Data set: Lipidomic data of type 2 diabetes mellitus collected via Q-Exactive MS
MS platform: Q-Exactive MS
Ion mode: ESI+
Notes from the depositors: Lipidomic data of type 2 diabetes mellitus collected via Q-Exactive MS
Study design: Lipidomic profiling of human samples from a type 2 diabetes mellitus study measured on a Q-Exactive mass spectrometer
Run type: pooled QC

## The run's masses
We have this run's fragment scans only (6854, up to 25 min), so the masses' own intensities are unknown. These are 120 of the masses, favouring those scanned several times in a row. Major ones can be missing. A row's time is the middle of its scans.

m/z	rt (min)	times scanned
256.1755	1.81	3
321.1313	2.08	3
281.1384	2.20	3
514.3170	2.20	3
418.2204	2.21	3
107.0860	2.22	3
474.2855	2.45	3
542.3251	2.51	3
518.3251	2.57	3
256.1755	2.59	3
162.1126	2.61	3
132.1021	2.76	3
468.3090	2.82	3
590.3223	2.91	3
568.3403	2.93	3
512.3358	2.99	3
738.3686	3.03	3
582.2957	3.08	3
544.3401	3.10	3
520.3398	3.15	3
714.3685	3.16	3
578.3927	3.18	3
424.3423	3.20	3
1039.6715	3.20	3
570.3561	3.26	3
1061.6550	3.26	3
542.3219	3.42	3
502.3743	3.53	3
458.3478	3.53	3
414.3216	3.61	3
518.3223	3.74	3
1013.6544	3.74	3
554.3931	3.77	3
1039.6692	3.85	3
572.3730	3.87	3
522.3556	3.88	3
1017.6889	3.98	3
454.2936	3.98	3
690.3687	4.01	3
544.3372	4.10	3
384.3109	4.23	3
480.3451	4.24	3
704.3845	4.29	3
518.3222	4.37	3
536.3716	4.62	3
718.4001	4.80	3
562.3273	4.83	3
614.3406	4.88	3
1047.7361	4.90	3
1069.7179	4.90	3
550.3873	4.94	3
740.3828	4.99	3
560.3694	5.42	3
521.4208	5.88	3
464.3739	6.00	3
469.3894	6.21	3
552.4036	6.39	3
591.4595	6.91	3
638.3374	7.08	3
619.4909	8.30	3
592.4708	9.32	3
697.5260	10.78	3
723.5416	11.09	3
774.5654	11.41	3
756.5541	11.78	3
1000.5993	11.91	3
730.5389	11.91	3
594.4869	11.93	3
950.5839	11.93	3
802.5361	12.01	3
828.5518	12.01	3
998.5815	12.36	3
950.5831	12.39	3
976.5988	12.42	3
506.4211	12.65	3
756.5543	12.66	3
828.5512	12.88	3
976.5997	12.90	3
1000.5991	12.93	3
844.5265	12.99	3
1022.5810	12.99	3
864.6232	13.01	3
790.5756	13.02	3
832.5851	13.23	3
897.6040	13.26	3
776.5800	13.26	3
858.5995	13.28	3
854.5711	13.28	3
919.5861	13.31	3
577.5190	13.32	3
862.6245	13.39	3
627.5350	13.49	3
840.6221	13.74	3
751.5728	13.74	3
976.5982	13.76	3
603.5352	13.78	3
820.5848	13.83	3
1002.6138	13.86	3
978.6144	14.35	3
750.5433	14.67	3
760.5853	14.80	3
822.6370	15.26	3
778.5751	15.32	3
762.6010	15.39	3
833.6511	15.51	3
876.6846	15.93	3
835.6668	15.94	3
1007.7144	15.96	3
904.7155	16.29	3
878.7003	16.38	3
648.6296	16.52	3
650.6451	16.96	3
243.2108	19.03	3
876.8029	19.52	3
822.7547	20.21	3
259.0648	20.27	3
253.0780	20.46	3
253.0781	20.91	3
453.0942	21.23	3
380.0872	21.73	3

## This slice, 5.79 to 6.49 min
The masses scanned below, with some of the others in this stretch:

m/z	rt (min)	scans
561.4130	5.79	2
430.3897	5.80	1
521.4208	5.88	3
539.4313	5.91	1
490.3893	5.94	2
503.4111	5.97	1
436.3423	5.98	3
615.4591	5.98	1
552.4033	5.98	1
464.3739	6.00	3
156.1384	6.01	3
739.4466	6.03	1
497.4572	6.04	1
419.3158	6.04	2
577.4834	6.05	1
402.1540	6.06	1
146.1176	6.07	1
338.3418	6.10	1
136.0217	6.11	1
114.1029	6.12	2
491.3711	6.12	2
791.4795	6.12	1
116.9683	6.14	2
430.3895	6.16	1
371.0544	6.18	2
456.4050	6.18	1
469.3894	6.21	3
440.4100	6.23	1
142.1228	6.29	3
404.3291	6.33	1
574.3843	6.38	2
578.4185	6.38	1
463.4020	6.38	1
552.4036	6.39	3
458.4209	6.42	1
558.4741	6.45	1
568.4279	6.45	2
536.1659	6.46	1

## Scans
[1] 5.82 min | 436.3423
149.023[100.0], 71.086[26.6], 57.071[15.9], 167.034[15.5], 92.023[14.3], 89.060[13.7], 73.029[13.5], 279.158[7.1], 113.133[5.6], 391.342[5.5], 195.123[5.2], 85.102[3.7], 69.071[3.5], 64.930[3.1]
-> C26H46NO4+; most likely C26H42O4 as [M+NH4]+. No structure assigned. Likely class: Benzene and substituted derivatives.
Chance of each structure for C26H42O4 [M+NH4]+: Dinonyl phthalate, CCCCCCCCCOC(=O)c1ccccc1C(=O)OCCCCCCCCC (0.11); Octyl decyl phthalate, CCCCCCCCCCOC(=O)c1ccccc1C(=O)OCCCCCCCC (0.05); 1-O-heptyl 2-O-undecyl benzene-1,2-dicarboxylate, CCCCCCCCCCCOC(=O)c1ccccc1C(=O)OCCCCCCC (0.04); bis(2-ethylheptyl) benzene-1,2-dicarboxylate, CCCCCC(CC)COC(=O)c1ccccc1C(=O)OCC(CC)CCCCC (0.03); none of these (0.77)
Peak assignments: m/z 167.034 C8H7O4+; m/z 149.023 C8H5O3+; m/z 113.133 C8H17+; m/z 73.029 C3H5O2+; m/z 71.086 C5H11+; m/z 57.071 C4H9+

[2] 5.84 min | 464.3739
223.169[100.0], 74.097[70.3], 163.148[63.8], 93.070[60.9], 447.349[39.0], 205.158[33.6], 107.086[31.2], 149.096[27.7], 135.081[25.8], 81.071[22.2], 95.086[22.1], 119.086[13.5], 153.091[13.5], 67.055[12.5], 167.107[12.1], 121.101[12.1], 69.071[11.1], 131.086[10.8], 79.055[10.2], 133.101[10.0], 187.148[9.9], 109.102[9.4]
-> Best ion formula, uncertain: C28H50NO4+.
Peak assignments: m/z 447.349 C28H47O4+; m/z 223.169 C14H23O2+; m/z 187.148 C14H19+; m/z 167.107 C10H15O2+; m/z 163.148 C12H19+; m/z 153.091 C9H13O2+; m/z 149.096 C10H13O+; m/z 135.081 C9H11O+; m/z 133.101 C10H13+; m/z 131.086 C10H11+; m/z 121.101 C9H13+; m/z 119.086 C9H11+; m/z 109.102 C8H13+; m/z 107.086 C8H11+; m/z 95.086 C7H11+; m/z 93.070 C7H9+; m/z 81.071 C6H9+; m/z 79.055 C6H7+; m/z 74.097 C4H12N+; m/z 69.071 C5H9+; m/z 67.055 C5H7+

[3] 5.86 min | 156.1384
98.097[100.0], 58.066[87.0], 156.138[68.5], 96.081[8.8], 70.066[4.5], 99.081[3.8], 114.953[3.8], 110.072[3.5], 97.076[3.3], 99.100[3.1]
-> [M+H]+ of C9H17NO; best candidate, uncertain: Triacetonamine, CC1(C)CC(=O)CC(C)(C)N1.
Chance of each structure for C9H17NO [M+H]+: Triacetonamine, CC1(C)CC(=O)CC(C)(C)N1 (0.66); none of these (0.34)
Peak assignments: m/z 156.138 precursor; m/z 98.097 C6H12N+; m/z 96.081 C6H10N+; m/z 70.066 C4H8N+; m/z 58.066 C3H8N+

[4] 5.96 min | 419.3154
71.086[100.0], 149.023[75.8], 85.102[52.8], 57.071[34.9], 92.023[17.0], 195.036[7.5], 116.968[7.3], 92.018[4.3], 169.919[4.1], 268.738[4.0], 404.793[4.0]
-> C26H43O4+; most likely C26H42O4 as [M+H]+. No structure assigned. Likely class: Benzene and substituted derivatives.
Peak assignments: m/z 149.023 C8H5O3+; m/z 85.102 C6H13+; m/z 71.086 C5H11+; m/z 57.071 C4H9+

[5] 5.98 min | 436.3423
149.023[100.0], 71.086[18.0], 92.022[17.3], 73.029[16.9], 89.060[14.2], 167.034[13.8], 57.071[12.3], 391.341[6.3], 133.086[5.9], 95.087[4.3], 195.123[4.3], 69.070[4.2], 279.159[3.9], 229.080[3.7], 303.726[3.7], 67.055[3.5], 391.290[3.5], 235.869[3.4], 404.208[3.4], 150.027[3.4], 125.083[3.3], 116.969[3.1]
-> C26H46NO4+; most likely C26H42O4 as [M+NH4]+. No structure assigned. Likely class: Benzene and substituted derivatives.
Chance of each structure for C26H42O4 [M+NH4]+: Dinonyl phthalate, CCCCCCCCCOC(=O)c1ccccc1C(=O)OCCCCCCCCC (0.11); Octyl decyl phthalate, CCCCCCCCCCOC(=O)c1ccccc1C(=O)OCCCCCCCC (0.05); 1-O-heptyl 2-O-undecyl benzene-1,2-dicarboxylate, CCCCCCCCCCCOC(=O)c1ccccc1C(=O)OCCCCCCC (0.04); bis(2-ethylheptyl) benzene-1,2-dicarboxylate, CCCCCC(CC)COC(=O)c1ccccc1C(=O)OCC(CC)CCCCC (0.03); none of these (0.77)
Peak assignments: m/z 167.034 C8H7O4+; m/z 149.023 C8H5O3+; m/z 95.087 C7H11+; m/z 73.029 C3H5O2+; m/z 71.086 C5H11+; m/z 69.070 C5H9+; m/z 57.071 C4H9+

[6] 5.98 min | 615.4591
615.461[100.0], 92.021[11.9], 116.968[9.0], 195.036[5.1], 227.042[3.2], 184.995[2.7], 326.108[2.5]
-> Best ion formula, uncertain: C36H64NaO6+. This scan alone may not settle the call.

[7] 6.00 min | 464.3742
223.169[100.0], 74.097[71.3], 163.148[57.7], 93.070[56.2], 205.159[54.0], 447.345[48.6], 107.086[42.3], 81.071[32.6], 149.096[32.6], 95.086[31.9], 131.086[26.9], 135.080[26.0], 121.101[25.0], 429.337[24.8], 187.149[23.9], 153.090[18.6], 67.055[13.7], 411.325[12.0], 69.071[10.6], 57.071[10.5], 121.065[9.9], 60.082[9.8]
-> Best ion formula, uncertain: C28H50NO4+.
Peak assignments: m/z 429.337 C28H45O3+; m/z 205.159 C14H21O+; m/z 187.149 C14H19+; m/z 163.148 C12H19+; m/z 149.096 C10H13O+; m/z 135.080 C9H11O+; m/z 131.086 C10H11+; m/z 121.101 C9H13+; m/z 121.065 C8H9O+; m/z 107.086 C8H11+; m/z 95.086 C7H11+; m/z 93.070 C7H9+; m/z 81.071 C6H9+; m/z 74.097 C4H12N+; m/z 69.071 C5H9+; m/z 67.055 C5H7+; m/z 60.082 C3H10N+; m/z 57.071 C4H9+

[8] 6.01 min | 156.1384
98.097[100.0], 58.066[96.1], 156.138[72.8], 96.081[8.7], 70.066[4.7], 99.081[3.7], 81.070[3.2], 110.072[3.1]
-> [M+H]+ of C9H17NO; best candidate, uncertain: Triacetonamine, CC1(C)CC(=O)CC(C)(C)N1.
Chance of each structure for C9H17NO [M+H]+: Triacetonamine, CC1(C)CC(=O)CC(C)(C)N1 (0.66); none of these (0.34)
Peak assignments: m/z 156.138 precursor; m/z 98.097 C6H12N+; m/z 96.081 C6H10N+; m/z 70.066 C4H8N+; m/z 58.066 C3H8N+

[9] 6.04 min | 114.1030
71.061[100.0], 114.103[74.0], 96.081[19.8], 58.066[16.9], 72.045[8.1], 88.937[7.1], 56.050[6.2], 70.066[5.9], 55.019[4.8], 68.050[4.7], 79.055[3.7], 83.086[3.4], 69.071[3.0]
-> C5H12N3+; most likely C5H11N3 as [M+H]+. No structure assigned.
Peak assignments: m/z 114.103 precursor; m/z 71.061 C3H7N2+; m/z 70.066 C4H8N+; m/z 68.050 C4H6N+; m/z 58.066 C3H8N+; m/z 56.050 C3H6N+

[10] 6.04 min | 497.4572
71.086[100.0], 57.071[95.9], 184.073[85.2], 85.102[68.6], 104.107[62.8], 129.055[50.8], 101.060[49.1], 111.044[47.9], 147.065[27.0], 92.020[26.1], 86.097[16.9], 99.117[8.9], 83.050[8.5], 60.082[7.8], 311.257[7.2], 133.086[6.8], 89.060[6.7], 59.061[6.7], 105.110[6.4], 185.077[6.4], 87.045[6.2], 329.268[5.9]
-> By mass alone: 133.086 C6H13O3+, 129.055 C6H9O3+, 111.044 C6H7O2+, 104.107 C5H14NO+, 101.060 C5H9O2+, 99.117 C7H15+, 89.060 C4H9O2+, 87.045 C4H7O2+, 86.097 C5H12N+, 85.102 C6H13+, 83.050 C5H7O+. Possible markers: 104.107 (choline).

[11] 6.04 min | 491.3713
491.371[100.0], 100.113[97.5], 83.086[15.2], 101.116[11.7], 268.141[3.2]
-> Best ion formula, uncertain: C28H52NaO5+. This ion alone may not settle the call.

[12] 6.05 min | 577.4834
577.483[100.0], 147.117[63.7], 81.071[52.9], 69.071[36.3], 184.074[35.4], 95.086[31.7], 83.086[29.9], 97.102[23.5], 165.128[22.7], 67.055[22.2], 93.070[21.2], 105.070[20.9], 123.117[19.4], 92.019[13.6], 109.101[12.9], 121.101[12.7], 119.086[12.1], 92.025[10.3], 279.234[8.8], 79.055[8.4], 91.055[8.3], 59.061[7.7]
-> By mass alone: 165.128 C11H17O+, 123.117 C9H15+, 121.101 C9H13+, 119.086 C9H11+, 109.101 C8H13+, 105.070 C8H9+, 97.102 C7H13+, 95.086 C7H11+, 93.070 C7H9+, 91.055 C7H7+, 83.086 C6H11+, 81.071 C6H9+, 79.055 C6H7+, 69.071 C5H9+.

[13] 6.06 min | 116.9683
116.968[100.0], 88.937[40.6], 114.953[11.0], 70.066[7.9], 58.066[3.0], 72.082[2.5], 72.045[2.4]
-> Reads as inorganic or metal-containing ion.

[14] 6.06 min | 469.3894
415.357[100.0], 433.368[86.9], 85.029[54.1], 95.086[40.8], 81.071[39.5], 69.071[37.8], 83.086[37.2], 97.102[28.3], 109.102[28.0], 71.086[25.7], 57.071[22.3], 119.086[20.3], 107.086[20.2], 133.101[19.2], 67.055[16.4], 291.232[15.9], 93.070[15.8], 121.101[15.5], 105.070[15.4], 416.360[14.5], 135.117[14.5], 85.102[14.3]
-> Best ion formula, uncertain: C28H53O5+. This scan alone may not settle the call.
Peak assignments: m/z 135.117 C10H15+; m/z 133.101 C10H13+; m/z 121.101 C9H13+; m/z 119.086 C9H11+; m/z 109.102 C8H13+; m/z 107.086 C8H11+; m/z 105.070 C8H9+; m/z 97.102 C7H13+; m/z 95.086 C7H11+; m/z 93.070 C7H9+; m/z 85.102 C6H13+; m/z 85.029 C4H5O2+; m/z 83.086 C6H11+; m/z 81.071 C6H9+; m/z 71.086 C5H11+; m/z 69.071 C5H9+; m/z 67.055 C5H7+; m/z 57.071 C4H9+

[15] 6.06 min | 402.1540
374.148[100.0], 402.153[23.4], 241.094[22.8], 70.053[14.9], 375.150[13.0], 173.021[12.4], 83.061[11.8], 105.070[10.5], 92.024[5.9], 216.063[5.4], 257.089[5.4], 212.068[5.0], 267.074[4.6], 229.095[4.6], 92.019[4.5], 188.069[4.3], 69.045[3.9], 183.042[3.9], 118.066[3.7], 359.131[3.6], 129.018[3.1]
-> By mass alone: 105.070 C8H9+, 83.061 C4H7N2+.

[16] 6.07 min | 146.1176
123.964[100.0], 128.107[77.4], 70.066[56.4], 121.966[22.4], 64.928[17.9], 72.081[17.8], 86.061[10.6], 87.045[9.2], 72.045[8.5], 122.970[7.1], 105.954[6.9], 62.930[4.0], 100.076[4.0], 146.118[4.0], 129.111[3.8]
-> Ion formula C7H16NO2+; adduct and structure open.
Peak assignments: m/z 146.118 precursor; m/z 128.107 C7H14NO+; m/z 100.076 C5H10NO+; m/z 87.045 C4H7O2+; m/z 86.061 C4H8NO+; m/z 72.081 C4H10N+; m/z 72.045 C3H6NO+; m/z 70.066 C4H8N+

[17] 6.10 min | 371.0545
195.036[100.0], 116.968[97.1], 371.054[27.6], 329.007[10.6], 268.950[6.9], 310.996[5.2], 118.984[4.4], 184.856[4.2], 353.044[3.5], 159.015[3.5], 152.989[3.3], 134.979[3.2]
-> Reads as metal adduct ion.

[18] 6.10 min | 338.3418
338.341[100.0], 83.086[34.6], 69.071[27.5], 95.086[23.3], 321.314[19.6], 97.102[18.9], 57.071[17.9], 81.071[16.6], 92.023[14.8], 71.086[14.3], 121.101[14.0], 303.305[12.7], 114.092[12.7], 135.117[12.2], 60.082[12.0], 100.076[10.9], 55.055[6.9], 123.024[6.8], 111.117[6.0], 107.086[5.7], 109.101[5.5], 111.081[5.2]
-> Tentatively the lipid FA 22:1 amide (C22H43NO, [M+H]+).
Peak assignments: m/z 338.341 precursor; m/z 135.117 C10H15+; m/z 121.101 C9H13+; m/z 114.092 C6H12NO+; m/z 111.117 C8H15+; m/z 111.081 C7H11O+; m/z 109.101 C8H13+; m/z 107.086 C8H11+; m/z 100.076 C5H10NO+; m/z 97.102 C7H13+; m/z 95.086 C7H11+; m/z 83.086 C6H11+; m/z 81.071 C6H9+; m/z 71.086 C5H11+; m/z 69.071 C5H9+; m/z 60.082 C3H10N+; m/z 57.071 C4H9+; m/z 55.055 C4H7+

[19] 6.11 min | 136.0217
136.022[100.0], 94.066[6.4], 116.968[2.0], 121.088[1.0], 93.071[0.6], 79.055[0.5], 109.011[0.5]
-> No confident match or formula.

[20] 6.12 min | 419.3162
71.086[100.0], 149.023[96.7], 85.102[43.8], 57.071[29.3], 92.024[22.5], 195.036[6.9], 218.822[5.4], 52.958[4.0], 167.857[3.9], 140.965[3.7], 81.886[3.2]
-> C26H43O4+; most likely C26H42O4 as [M+H]+. No structure assigned. Likely class: Benzene and substituted derivatives.
Peak assignments: m/z 149.023 C8H5O3+; m/z 85.102 C6H13+; m/z 71.086 C5H11+; m/z 57.071 C4H9+

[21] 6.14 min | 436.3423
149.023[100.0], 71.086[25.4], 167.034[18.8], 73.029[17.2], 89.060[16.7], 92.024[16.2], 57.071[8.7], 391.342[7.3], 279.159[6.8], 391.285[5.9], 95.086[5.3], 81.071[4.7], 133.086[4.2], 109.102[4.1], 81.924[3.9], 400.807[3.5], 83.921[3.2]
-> C26H46NO4+; most likely C26H42O4 as [M+NH4]+. No structure assigned. Likely class: Benzene and substituted derivatives.
Chance of each structure for C26H42O4 [M+NH4]+: Dinonyl phthalate, CCCCCCCCCOC(=O)c1ccccc1C(=O)OCCCCCCCCC (0.11); Octyl decyl phthalate, CCCCCCCCCCOC(=O)c1ccccc1C(=O)OCCCCCCCC (0.05); 1-O-heptyl 2-O-undecyl benzene-1,2-dicarboxylate, CCCCCCCCCCCOC(=O)c1ccccc1C(=O)OCCCCCCC (0.04); bis(2-ethylheptyl) benzene-1,2-dicarboxylate, CCCCCC(CC)COC(=O)c1ccccc1C(=O)OCC(CC)CCCCC (0.03); none of these (0.77)
Peak assignments: m/z 391.285 C24H39O4+; m/z 279.159 C16H23O4+; m/z 167.034 C8H7O4+; m/z 149.023 C8H5O3+; m/z 109.102 C8H13+; m/z 95.086 C7H11+; m/z 81.071 C6H9+; m/z 73.029 C3H5O2+; m/z 71.086 C5H11+; m/z 57.071 C4H9+

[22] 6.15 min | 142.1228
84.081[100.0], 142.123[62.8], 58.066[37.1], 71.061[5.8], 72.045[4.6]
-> C8H16NO+; most likely C8H15NO as [M+H]+. No structure assigned.
Peak assignments: m/z 142.123 precursor; m/z 84.081 C5H10N+; m/z 72.045 C3H6NO+; m/z 58.066 C3H8N+

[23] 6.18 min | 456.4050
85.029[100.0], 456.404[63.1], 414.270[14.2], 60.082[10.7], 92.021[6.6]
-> Ion formula C27H54NO4+; adduct and structure open.
Peak assignments: m/z 456.404 precursor; m/z 85.029 C4H5O2+; m/z 60.082 C3H10N+

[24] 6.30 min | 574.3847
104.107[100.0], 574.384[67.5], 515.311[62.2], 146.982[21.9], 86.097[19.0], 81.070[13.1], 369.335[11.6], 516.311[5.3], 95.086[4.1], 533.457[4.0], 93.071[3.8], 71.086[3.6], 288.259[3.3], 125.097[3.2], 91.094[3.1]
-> C28H58NNaO7P+; most likely C28H58NO7P as [M+Na]+. No structure assigned.
Peak assignments: m/z 574.384 precursor; m/z 146.982 C2H5NaO4P+; m/z 104.107 C5H14NO+; m/z 95.086 C7H11+; m/z 86.097 C5H12N+; m/z 81.070 C6H9+

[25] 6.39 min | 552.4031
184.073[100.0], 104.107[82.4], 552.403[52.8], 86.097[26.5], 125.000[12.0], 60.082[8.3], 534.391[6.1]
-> Comes out with scan 24, and together they fit one molecule, C28H58NO7P, as [M+Na]+ there and [M+H]+ here. Level 3: LPC 20:0 | C28H58NO7P | [M+H]+. The spectrum gives chain length, not branching or attachment site.
Peak assignments: m/z 552.403 precursor; m/z 184.073 C5H15NO4P+; m/z 125.000 C2H6O4P+; m/z 104.107 C5H14NO+; m/z 86.097 C5H12N+; m/z 60.082 C3H10N+

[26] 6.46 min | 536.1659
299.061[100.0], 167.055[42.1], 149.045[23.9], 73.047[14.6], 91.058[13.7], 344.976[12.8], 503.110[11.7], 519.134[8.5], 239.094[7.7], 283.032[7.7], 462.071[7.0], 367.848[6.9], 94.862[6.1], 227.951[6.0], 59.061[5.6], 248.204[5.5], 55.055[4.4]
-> Reads as siloxane background ion.

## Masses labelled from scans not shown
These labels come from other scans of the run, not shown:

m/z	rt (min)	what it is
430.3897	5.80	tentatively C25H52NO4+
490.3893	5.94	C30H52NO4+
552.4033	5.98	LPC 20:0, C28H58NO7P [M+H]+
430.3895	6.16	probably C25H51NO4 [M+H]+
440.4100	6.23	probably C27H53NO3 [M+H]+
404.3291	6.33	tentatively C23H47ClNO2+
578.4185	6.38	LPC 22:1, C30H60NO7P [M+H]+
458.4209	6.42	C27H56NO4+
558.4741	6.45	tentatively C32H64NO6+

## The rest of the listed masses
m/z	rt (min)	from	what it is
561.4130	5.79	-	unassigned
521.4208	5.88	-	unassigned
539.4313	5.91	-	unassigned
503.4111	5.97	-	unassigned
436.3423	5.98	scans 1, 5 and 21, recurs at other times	probably C26H42O4 [M+NH4]+ (perhaps background, or a peak's tail)
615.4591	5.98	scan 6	tentatively C36H64NaO6+
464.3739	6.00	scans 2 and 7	tentatively C28H50NO4+
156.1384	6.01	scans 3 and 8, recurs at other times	tentatively Triacetonamine, C9H17NO [M+H]+, usually a lab contaminant (perhaps background, or a peak's tail)
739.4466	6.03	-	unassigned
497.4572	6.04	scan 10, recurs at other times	unassigned (perhaps background, or a peak's tail)
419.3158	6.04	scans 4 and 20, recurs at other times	probably C26H42O4 [M+H]+ (perhaps background, or a peak's tail)
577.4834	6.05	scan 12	unassigned
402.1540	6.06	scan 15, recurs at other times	unassigned (perhaps background, or a peak's tail)
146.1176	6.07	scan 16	C7H16NO2+
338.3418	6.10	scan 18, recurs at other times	tentatively FA 22:1 amide, C22H43NO [M+H]+, usually a lab contaminant (perhaps background, or a peak's tail)
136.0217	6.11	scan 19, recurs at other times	unassigned (perhaps background, or a peak's tail)
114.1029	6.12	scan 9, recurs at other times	probably C5H11N3 [M+H]+ (perhaps background, or a peak's tail)
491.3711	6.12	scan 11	tentatively C28H52NaO5+
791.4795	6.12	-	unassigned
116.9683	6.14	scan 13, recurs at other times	probably an inorganic or metal-containing ion (perhaps background, or a peak's tail)
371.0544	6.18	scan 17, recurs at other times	probably a metal adduct ion (perhaps background, or a peak's tail)
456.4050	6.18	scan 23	C27H54NO4+
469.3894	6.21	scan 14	tentatively C28H53O5+
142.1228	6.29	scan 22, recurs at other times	probably C8H15NO [M+H]+ (perhaps background, or a peak's tail)
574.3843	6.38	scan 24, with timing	probably [M+Na]+ of the molecule that gives 552.4036 (LPC 20:0)
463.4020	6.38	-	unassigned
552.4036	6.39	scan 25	LPC 20:0, C28H58NO7P [M+H]+
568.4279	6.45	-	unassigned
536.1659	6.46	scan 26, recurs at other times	probably a siloxane background ion (perhaps background, or a peak's tail)

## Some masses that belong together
- At 6.39 min, 2 masses probably come from one molecule, LPC 20:0 (C28H58NO7P): 552.4036 [M+H]+ and 574.3843 [M+Na]+.